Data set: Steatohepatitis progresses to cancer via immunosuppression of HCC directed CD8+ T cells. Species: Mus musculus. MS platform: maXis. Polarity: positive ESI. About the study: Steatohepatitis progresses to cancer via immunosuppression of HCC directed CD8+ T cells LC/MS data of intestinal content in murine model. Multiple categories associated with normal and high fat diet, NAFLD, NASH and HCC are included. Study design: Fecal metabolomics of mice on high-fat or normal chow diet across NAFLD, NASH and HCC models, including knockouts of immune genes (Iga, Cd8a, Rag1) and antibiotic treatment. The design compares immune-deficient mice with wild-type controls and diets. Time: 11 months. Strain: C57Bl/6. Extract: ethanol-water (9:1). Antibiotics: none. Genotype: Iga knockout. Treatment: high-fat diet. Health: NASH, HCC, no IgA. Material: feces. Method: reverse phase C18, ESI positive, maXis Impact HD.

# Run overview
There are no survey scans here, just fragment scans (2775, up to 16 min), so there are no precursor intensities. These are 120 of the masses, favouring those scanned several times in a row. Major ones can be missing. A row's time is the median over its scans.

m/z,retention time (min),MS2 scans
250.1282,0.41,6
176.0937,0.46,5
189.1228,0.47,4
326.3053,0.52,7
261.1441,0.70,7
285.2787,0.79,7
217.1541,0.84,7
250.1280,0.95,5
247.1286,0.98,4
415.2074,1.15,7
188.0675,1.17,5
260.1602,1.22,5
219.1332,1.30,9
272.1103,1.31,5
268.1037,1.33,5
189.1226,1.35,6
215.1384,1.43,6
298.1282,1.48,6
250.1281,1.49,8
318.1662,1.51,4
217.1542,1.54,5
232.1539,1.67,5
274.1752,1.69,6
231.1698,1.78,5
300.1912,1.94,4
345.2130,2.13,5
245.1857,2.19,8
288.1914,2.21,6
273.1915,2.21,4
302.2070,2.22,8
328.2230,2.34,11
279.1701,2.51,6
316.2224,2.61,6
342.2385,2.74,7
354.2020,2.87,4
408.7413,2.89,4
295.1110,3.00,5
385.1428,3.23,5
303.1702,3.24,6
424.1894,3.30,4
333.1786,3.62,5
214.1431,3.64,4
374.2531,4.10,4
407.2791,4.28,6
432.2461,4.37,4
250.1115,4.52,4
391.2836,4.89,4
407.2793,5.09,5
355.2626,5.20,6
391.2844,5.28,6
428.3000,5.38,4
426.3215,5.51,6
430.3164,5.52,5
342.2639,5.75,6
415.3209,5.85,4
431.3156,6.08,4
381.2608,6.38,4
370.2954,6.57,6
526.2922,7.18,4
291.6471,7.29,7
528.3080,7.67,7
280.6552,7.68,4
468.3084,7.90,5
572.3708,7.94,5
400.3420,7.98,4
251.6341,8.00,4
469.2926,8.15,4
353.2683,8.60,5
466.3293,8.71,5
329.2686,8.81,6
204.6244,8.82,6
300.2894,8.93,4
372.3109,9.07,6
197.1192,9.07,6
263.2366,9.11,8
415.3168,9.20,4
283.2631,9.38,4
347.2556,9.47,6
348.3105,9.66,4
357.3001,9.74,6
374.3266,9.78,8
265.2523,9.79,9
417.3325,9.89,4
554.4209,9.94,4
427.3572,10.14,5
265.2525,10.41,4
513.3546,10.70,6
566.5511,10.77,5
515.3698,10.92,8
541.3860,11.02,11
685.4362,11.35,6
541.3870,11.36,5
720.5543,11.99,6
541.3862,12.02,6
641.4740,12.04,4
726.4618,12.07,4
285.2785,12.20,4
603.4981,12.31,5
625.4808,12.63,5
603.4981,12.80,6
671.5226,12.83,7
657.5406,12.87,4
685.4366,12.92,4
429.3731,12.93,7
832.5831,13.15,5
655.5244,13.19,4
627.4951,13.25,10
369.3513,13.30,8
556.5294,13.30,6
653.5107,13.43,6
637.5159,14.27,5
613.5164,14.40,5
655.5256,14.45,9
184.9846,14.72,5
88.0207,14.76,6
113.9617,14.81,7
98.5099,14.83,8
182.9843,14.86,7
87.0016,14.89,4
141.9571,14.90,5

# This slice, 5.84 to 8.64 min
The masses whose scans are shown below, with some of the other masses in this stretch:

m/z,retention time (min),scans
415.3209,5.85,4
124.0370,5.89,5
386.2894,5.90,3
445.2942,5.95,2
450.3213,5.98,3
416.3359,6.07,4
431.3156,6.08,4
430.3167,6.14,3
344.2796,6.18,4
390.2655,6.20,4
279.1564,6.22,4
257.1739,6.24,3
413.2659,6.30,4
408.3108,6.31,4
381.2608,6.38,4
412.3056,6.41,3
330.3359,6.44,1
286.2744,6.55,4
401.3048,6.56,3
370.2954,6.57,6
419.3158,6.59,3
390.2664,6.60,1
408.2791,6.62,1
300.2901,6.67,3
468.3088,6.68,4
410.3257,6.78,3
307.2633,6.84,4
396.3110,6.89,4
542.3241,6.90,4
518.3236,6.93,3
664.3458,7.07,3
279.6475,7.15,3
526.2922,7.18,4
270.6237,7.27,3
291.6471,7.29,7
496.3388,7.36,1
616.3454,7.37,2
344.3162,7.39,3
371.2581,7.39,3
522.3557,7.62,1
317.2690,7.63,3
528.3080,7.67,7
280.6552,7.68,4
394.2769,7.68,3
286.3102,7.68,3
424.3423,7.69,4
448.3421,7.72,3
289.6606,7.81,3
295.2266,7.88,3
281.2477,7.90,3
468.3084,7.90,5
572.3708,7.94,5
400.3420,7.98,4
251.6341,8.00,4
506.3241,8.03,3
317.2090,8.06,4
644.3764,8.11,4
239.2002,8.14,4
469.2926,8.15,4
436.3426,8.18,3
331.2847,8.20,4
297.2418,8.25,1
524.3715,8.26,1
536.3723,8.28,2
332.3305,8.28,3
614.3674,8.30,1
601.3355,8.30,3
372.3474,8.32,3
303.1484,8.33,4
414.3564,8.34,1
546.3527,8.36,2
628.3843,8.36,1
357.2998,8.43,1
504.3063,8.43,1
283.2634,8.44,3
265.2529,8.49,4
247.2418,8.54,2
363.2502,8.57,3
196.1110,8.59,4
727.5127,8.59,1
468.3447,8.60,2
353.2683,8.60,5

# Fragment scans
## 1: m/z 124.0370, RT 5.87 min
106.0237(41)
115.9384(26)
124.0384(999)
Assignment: Ion formula probably C6H6NO2+.

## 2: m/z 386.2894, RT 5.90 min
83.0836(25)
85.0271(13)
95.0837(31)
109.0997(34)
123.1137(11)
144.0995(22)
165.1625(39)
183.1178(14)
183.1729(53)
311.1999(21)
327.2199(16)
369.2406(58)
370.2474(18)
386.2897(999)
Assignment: Ion formula probably C21H40NO5+. This scan alone may not settle the call.

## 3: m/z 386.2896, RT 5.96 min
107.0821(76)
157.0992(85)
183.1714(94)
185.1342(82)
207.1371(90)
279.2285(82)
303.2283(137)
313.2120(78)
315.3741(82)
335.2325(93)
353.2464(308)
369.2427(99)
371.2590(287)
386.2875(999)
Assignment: Ion formula probably C21H40NO5+.

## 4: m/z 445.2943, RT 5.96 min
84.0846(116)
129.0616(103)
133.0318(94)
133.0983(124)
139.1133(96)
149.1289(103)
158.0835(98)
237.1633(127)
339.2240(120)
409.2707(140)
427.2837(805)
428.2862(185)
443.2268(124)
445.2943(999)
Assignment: Ion formula probably C27H41O5+.

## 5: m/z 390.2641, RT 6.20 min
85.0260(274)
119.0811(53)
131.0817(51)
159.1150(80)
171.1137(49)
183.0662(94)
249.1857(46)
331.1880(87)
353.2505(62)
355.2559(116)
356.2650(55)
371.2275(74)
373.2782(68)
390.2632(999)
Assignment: Ion formula probably C23H36NO4+.

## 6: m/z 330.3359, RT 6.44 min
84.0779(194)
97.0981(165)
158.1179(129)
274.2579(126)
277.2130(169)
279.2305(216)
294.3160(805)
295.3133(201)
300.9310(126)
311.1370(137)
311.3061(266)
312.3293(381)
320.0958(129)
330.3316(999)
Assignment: No annotation.

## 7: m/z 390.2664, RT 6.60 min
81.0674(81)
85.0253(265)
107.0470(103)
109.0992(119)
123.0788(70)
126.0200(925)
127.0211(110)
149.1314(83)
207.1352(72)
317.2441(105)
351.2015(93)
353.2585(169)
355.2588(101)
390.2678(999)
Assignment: Low-mass fragments fit 149.1314 C11H17+.

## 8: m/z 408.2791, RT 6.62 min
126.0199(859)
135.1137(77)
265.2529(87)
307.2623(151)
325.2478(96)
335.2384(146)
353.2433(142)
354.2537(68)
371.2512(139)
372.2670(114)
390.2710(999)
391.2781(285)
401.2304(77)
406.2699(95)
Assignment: Ion formula probably C20H42NO5S+. This scan alone may not settle the call.

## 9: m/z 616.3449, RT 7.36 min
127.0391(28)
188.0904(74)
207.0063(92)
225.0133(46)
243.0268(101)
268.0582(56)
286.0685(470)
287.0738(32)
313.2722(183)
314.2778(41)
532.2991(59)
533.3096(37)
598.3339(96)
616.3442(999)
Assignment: C27H55NO12P+; most likely C27H54NO12P as [M+H]+. No structure assigned. Class: Glycerophospholipids.
Peaks:
  m/z 616.3442 precursor
  m/z 532.2991 C26H47NO8P+
  m/z 313.2722 C19H37O3+
  m/z 286.0685 C15H12NO5+
  m/z 268.0582 C15H10NO4+
  m/z 243.0268 C13H7O5+
  m/z 225.0133 C6H10O7P+
  m/z 188.0904 C8H14NO4+
Chance of each structure for C27H54NO12P [M+H]+:
  CCCCCCCCCCCCCCCC(=O)OCC(O)COP(=O)(O)OCCNCC1(O)OCC(O)C(O)C1O (0.06)
  CCCCCCCCCCCCCCCC(=O)OCC(O)COC1OC(COP(=O)(O)OCCN)C(O)C(O)C1O (in silico) (0.06)
  not listed (0.88)

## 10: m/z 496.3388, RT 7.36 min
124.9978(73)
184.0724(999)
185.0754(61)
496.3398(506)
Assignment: [M+H]+ of LPC 16:0, C24H50NO7P; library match, given at the level the spectrum supports. Branching and the place of the chain on the backbone are not determined.
Peaks:
  m/z 496.3398 precursor
  m/z 184.0724 C5H15NO4P+

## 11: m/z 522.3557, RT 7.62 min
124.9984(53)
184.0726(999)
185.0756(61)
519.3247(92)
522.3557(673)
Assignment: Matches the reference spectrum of LPC 18:1: C26H52NO7P, ion [M+H]+. Ambiguous: LPC 18:1 or its isomer PC O-18:1 fits too.
Peaks:
  m/z 522.3557 precursor
  m/z 184.0726 C5H15NO4P+
  m/z 124.9984 C2H6O4P+

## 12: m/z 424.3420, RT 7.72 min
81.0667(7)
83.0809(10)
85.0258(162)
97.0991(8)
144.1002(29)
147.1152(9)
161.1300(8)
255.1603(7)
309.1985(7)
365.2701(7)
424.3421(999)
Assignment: Lipid CAR 18:2 (C25H45NO4, [M+H]+), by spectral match. The chain is known only by its carbons and double bonds.
Peaks:
  m/z 424.3421 precursor
  m/z 147.1152 C11H15+
  m/z 144.1002 C7H14NO2+

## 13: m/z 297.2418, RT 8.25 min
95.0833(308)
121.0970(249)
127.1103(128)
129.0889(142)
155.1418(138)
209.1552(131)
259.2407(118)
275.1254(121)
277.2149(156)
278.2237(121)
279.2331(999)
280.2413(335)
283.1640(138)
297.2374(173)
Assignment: The ion is C18H33O3+.

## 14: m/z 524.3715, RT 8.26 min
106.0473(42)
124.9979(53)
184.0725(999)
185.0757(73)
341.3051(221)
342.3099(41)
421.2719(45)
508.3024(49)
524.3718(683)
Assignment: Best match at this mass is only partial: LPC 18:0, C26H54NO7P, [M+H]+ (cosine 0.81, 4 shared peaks).

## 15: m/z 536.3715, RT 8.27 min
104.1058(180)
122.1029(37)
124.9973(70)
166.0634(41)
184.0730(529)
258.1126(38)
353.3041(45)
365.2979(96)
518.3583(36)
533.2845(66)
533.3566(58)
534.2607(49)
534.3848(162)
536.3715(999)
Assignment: LPC 19:1, C27H54NO7P, [M+H]+; lysophosphatidylcholine by its class-specific fragments. Double-bond position and branching are not determined.
Peaks:
  m/z 536.3715 precursor
  m/z 518.3583 C27H53NO6P+ loss of H2O
  m/z 353.3041 C22H41O3+
  m/z 184.0730 C5H15NO4P+
  m/z 166.0634 C12H8N+
  m/z 104.1058 C5H14NO+

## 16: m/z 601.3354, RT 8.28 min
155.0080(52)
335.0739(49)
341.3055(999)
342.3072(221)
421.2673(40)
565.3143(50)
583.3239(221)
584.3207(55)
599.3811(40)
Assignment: Ion formula probably C27H54O12P+. This scan alone may not settle the call.

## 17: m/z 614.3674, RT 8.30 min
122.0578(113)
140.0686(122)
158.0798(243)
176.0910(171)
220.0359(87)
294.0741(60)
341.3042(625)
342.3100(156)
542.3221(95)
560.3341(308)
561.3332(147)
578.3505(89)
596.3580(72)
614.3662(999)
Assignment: Losses from the precursor: 3 H2O to 560.3341.

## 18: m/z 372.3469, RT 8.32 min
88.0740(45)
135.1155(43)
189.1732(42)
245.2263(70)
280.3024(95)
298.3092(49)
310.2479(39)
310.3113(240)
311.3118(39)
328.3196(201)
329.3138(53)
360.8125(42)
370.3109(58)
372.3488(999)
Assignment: Low-mass fragments fit 135.1155 C10H15+.

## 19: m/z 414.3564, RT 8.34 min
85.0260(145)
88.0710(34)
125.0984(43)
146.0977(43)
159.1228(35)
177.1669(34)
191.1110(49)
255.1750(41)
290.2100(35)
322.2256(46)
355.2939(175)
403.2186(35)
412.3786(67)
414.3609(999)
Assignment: Low-mass fragments fit 159.1228 C6H15N4O+.

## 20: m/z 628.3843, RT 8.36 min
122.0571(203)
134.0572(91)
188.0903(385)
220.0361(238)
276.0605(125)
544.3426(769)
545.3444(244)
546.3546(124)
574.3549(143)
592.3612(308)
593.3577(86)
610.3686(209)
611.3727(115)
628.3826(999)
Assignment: Losses from the precursor: H2O to 610.3686, 2 H2O to 592.3612.

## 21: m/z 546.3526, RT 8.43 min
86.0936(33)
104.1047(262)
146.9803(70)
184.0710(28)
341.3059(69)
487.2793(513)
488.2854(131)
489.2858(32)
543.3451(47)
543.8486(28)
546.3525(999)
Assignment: The ion is C26H54NNaO7P+. This scan alone may not settle the call.

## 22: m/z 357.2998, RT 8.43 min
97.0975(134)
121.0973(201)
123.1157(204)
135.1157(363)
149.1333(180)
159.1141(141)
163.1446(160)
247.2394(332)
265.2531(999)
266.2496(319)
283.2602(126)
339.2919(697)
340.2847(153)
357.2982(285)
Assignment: The ion is C21H41O4+. This scan alone may not settle the call.

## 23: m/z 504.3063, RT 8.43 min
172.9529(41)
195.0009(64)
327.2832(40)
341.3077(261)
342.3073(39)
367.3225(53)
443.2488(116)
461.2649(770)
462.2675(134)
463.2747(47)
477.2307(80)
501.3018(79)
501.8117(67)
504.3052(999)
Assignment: The ion is C23H48NNaO7P+. This scan alone may not settle the call.

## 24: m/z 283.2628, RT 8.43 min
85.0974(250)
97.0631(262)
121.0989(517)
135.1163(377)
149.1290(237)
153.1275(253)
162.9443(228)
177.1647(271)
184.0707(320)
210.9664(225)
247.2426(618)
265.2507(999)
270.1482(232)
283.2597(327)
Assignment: Losses from the precursor: H2O to 265.2507.

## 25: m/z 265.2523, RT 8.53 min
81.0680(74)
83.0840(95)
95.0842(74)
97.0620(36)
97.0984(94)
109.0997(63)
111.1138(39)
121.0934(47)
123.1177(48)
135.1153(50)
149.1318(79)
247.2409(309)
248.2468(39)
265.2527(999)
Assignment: Losses from the precursor: H2O to 247.2409. Low-mass fragments fit 149.1318 C11H17+, 135.1153 C10H15+, 109.0997 C8H13+, 95.0842 C7H11+.

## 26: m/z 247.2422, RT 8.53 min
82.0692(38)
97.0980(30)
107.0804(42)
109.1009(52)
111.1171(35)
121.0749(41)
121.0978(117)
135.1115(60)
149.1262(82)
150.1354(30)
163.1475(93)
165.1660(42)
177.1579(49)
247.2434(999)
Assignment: Low-mass fragments fit 163.1475 C12H19+, 109.1009 C8H13+.

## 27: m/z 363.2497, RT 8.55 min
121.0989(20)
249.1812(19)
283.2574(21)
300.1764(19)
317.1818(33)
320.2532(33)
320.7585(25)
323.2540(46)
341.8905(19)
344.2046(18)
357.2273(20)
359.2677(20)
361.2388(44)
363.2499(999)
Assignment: Ion formula probably C20H36NaO4+. This scan alone may not settle the call.

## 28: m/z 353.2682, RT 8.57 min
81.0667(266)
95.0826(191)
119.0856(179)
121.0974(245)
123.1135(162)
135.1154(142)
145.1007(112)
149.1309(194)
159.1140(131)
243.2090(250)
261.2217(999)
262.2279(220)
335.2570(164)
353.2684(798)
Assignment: Low-mass fragments fit 149.1309 C11H17+, 145.1007 C11H13+, 135.1154 C10H15+.

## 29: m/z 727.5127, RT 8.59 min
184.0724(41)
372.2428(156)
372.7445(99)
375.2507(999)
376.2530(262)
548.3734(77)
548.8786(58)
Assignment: The ion is C42H72NaO8+.
Peaks:
  m/z 375.2507 C23H35O4+
  m/z 372.2428 C27H32O+•

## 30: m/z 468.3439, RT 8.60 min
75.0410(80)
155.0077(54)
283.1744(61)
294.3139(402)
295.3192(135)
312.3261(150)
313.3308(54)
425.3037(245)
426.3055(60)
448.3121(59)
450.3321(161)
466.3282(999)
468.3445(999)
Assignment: Losses from the precursor: H2O to 450.3321. Formula candidates: C23H51NO6P+, score 0.83. If right, neutral C23H50NO6P, [M+H]+. Under C23H51NO6P+: fragment formulas: 450.3321 C23H49NO5P+, 294.3139 C20H40N+.

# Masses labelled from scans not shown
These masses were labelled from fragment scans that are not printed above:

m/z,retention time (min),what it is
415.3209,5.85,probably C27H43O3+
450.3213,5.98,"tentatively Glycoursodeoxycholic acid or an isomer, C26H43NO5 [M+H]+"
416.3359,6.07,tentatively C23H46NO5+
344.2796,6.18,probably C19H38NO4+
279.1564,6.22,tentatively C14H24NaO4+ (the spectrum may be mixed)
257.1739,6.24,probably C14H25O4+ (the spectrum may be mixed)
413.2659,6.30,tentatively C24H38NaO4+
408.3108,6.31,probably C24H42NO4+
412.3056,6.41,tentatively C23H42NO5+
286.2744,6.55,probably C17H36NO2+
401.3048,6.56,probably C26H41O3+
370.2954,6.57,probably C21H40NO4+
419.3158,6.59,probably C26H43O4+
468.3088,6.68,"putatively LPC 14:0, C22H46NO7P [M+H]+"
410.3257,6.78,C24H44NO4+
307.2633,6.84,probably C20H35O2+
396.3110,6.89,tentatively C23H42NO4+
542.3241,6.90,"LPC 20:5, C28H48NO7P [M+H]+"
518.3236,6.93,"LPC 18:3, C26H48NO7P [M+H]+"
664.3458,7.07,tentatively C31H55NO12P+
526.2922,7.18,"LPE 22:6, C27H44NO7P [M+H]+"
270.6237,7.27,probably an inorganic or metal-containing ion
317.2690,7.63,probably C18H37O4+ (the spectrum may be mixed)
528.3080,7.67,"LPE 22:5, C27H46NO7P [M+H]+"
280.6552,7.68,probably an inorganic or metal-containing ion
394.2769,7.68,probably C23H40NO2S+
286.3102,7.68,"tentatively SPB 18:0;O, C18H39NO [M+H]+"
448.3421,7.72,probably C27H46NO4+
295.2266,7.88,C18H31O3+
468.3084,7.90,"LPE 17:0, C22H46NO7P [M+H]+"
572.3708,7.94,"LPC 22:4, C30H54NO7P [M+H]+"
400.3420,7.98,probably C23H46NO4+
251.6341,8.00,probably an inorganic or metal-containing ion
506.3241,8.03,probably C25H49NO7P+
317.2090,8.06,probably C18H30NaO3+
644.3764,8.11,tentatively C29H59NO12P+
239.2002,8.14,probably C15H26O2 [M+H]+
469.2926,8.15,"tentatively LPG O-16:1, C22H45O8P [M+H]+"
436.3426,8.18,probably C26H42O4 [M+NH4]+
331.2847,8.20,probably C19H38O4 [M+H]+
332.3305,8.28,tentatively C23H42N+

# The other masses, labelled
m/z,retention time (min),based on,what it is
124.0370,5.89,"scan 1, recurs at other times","tentatively C6H6NO2+ (perhaps background, or a peak's tail)"
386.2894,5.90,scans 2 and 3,tentatively C21H40NO5+
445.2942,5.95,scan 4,tentatively C27H41O5+
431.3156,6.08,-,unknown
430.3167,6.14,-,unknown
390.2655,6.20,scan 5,tentatively C23H36NO4+
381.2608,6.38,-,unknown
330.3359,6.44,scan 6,unknown
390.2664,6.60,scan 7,unknown
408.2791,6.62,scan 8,tentatively C20H42NO5S+
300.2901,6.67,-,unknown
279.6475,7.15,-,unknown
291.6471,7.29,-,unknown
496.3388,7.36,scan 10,"putatively LPC 16:0, C24H50NO7P [M+H]+"
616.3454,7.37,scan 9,probably C27H54NO12P [M+H]+
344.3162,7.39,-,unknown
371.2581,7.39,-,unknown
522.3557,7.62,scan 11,"putatively LPC 18:1 or an isomer, C26H52NO7P [M+H]+"
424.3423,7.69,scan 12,"putatively CAR 18:2, C25H45NO4 [M+H]+"
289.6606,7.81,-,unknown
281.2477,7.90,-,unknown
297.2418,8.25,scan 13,probably C18H33O3+
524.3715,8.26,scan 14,unknown
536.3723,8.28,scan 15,"LPC 19:1, C27H54NO7P [M+H]+"
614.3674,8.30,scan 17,unknown
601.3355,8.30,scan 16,tentatively C27H54O12P+
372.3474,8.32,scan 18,unknown
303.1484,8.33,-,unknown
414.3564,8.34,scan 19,unknown
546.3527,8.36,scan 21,probably C26H54NNaO7P+
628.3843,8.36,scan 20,unknown
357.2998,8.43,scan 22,probably C21H41O4+
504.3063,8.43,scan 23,probably C23H48NNaO7P+
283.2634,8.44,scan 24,unknown
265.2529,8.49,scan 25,unknown
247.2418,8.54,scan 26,unknown
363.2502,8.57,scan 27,tentatively C20H36NaO4+
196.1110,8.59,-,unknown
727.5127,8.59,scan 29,C42H72NaO8+
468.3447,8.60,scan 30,unknown
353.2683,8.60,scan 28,unknown